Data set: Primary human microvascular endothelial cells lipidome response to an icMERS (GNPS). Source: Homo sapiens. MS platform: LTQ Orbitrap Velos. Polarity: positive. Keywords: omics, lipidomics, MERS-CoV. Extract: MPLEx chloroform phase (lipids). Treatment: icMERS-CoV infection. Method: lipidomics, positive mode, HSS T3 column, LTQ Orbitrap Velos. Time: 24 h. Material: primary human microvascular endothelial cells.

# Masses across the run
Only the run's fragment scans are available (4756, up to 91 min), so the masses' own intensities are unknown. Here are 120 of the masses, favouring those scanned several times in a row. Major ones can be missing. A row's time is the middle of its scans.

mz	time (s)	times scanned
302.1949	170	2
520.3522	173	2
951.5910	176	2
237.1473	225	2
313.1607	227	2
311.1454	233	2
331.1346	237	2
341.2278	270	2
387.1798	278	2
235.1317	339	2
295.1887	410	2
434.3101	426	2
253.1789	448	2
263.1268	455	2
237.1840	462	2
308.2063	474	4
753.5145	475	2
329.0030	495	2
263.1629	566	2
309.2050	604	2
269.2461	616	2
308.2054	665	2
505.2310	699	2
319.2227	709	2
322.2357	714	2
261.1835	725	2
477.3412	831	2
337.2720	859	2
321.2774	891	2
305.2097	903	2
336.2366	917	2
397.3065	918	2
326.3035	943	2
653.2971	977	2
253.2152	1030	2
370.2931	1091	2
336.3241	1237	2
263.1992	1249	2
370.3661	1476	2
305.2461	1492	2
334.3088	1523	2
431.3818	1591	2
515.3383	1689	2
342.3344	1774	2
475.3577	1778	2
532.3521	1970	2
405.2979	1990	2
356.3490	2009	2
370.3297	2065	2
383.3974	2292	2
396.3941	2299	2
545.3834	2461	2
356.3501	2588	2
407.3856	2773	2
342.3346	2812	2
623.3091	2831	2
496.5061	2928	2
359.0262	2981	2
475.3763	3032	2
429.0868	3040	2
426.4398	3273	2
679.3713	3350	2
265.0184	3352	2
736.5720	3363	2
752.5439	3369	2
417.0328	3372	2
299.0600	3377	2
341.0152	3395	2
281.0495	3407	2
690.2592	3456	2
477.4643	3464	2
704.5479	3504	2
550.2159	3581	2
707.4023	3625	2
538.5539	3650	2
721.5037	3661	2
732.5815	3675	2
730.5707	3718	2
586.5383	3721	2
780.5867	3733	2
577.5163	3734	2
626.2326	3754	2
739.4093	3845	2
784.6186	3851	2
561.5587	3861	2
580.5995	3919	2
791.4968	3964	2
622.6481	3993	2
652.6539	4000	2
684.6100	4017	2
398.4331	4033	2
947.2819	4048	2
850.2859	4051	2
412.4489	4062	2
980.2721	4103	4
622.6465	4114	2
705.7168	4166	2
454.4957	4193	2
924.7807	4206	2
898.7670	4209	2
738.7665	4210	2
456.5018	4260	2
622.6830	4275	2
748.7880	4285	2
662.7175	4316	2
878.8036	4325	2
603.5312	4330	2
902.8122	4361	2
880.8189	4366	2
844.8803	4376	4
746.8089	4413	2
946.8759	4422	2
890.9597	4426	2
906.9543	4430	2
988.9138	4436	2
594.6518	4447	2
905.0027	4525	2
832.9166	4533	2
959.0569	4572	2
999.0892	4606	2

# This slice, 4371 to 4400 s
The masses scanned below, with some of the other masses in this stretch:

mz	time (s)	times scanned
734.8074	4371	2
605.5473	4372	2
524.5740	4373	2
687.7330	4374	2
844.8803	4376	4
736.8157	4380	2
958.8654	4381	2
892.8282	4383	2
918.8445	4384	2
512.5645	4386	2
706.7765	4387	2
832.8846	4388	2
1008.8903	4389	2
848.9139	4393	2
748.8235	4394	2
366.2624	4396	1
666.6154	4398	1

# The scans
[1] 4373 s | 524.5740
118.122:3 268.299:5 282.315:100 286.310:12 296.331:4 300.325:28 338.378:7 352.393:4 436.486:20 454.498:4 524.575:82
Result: Ion C35H74NO+, likely [M]+ of C35H74NO; structure open. Confidence 0.75. Likely class: Organonitrogen compounds.
Peak formulas, by exact mass:
- 268.299: C18H38N+
- 282.315: C19H40N+
- 286.310: C18H40NO+
- 296.331: C20H42N+
- 300.325: C19H42NO+
- 338.378: C23H48N+
- 436.486: C30H62N+ (C5H12O lost)
- 524.575: C35H74NO+ precursor

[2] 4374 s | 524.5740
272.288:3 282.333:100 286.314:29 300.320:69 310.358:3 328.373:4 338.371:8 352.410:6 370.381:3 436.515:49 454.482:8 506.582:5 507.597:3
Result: Ion formula C35H74NO+; adduct and structure open. A better scan would help confirm this. Some main peaks are unassigned, so the spectrum may be mixed.

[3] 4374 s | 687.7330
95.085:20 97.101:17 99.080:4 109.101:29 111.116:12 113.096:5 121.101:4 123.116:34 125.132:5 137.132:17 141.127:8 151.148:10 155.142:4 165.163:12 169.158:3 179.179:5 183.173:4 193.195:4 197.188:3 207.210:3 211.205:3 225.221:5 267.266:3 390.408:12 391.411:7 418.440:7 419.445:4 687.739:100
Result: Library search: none. Candidate ion formulas, none certain: C48H95O+ 0.20. Small ions: 169.158 C11H21O+, 165.163 C12H21+, 155.142 C10H19O+, 151.148 C11H19+, 141.127 C9H17O+, 137.132 C10H17+, 125.132 C9H17+, 123.116 C9H15+, 121.101 C9H13+, 113.096 C7H13O+, 111.116 C8H15+, 109.101 C8H13+, 99.080 C6H11O+, 97.101 C7H13+, 95.085 C7H11+.

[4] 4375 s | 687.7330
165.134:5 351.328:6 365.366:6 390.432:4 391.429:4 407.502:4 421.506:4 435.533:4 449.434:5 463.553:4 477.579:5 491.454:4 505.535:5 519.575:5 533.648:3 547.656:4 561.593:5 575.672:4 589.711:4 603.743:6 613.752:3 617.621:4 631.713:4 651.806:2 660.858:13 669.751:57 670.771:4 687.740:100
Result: Reads as inorganic or metal-containing ion. Confidence 0.65.

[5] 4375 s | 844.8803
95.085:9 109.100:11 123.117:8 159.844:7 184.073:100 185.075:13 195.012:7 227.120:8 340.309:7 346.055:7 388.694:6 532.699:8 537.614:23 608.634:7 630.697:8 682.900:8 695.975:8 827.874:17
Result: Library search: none. No confident formula. Small ions: 123.117 C9H15+, 109.100 C8H13+, 95.085 C7H11+.

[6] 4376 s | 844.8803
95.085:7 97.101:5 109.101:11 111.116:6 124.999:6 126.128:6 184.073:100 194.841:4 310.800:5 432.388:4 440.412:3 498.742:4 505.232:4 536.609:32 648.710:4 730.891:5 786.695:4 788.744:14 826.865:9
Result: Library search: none. No confident formula. Small ions: 111.116 C8H15+, 109.101 C8H13+, 95.085 C7H11+.

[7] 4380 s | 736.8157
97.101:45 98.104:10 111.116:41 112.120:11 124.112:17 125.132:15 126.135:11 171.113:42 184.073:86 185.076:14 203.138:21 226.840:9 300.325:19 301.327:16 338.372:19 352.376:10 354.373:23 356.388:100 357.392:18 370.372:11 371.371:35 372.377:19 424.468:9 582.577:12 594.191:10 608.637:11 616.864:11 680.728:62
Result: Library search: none. No confident formula. Small ions: 171.113 C8H15N2O2+, 125.132 C9H17+, 124.112 C8H14N+, 111.116 C8H15+, 97.101 C7H13+.

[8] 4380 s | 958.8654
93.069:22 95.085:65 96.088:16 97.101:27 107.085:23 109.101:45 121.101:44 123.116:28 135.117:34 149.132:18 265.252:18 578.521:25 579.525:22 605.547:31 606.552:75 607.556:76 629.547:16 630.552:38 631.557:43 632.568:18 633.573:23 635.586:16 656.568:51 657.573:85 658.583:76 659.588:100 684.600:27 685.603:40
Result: Ion formula C61H114NO6+; adduct and structure open. What was isolated is the M+2 isotope of that ion.

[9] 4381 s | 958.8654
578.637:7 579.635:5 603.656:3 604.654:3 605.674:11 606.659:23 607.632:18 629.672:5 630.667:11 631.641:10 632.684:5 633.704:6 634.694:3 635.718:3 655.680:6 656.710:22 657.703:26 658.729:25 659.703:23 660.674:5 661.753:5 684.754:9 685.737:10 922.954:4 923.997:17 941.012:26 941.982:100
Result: Ion formula probably C61H114NO6+. What was isolated is the M+2 isotope of that ion.

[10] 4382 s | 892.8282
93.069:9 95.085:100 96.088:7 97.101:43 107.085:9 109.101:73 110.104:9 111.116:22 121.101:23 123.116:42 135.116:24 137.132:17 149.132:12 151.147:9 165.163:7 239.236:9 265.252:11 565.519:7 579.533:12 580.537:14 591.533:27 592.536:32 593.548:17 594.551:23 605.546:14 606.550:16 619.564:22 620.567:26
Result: triacylglycerol; TG 53:1; C56H106O6; [M+NH4]+.
Peak formulas, by exact mass:
- 93.069: C7H9+
- 95.085: C7H11+
- 97.101: C7H13+
- 107.085: C8H11+
- 109.101: C8H13+
- 111.116: C8H15+
- 121.101: C9H13+
- 123.116: C9H15+
- 135.116: C10H15+
- 137.132: C10H17+
- 149.132: C11H17+
- 151.147: C11H19+
- 165.163: C12H21+
- 239.236: C16H31O+
- 265.252: C18H33O+
- 565.519: C36H69O4+
- 579.533: C37H71O4+
- 591.533: C38H71O4+
- 593.548: C38H73O4+
- 619.564: C40H75O4+

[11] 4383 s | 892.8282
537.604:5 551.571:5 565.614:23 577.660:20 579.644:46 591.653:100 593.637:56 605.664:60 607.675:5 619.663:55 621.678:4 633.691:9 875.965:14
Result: Ion formula probably C56H110NO6+.

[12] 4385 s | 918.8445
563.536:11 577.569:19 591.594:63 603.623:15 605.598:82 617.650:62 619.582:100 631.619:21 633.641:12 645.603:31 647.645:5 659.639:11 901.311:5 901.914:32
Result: Ion formula probably C58H112NO6+.

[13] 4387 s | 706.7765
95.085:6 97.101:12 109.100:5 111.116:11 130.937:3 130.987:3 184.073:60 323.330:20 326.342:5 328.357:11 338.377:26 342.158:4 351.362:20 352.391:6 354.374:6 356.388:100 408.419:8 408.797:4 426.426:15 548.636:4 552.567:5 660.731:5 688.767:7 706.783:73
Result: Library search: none. No confident formula. Small ions: 111.116 C8H15+, 109.100 C8H13+, 97.101 C7H13+, 95.085 C7H11+.

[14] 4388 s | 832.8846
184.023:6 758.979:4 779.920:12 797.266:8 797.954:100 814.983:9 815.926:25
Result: Ion formula probably C56H114NO2+. A better scan would help confirm this. Some main peaks are unassigned, so the spectrum may be mixed.

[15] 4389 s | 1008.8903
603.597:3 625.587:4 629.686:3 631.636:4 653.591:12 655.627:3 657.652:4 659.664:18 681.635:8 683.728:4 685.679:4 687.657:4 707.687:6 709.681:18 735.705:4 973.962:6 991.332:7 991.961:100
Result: Ion formula C65H118NO6+; adduct and structure open. A better scan would help confirm this. Some main peaks are unassigned, so the spectrum may be mixed.

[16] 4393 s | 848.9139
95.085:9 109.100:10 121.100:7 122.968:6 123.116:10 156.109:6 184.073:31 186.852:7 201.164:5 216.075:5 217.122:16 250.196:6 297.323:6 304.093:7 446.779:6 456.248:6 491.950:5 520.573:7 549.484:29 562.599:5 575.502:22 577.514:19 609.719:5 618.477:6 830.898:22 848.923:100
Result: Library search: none. No confident formula. Small ions: 123.116 C9H15+, 121.100 C9H13+, 95.085 C7H11+.

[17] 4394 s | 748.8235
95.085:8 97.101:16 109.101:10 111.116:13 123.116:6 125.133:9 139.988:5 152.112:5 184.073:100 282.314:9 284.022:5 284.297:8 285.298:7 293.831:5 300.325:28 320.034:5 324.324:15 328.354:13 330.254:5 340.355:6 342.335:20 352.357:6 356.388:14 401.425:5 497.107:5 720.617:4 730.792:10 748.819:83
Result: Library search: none. No confident formula. Small ions: 123.116 C9H15+, 111.116 C8H15+, 109.101 C8H13+, 97.101 C7H13+, 95.085 C7H11+.

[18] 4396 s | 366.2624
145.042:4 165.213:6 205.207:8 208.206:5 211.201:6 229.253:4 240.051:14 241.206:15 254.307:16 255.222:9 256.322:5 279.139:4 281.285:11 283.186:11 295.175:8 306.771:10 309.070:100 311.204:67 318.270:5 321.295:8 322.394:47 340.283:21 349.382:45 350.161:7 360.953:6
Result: Ion formula probably C21H36NO4+. A better scan would help confirm this.

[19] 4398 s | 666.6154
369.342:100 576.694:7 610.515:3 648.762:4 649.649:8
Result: Ion formula C45H80NO2+; adduct and structure open. A better scan would help confirm this.

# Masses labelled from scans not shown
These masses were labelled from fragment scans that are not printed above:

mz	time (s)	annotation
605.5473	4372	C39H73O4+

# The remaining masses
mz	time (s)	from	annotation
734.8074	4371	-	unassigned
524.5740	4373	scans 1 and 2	probably C35H74NO [M]+
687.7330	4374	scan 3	unassigned
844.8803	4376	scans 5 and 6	unassigned
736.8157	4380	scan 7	unassigned
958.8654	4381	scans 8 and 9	perhaps an isotope peak of C61H114NO6+
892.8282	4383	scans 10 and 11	TG 53:1, C56H106O6 [M+NH4]+
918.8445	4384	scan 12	tentatively C58H112NO6+
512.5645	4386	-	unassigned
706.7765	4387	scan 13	unassigned
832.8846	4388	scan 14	tentatively C56H114NO2+ (the spectrum may be mixed)
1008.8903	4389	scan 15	probably C65H118NO6+ (the spectrum may be mixed)
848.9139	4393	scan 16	unassigned
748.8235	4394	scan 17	unassigned
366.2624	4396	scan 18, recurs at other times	tentatively C21H36NO4+ (perhaps background, or a peak's tail)
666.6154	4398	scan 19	probably C45H80NO2+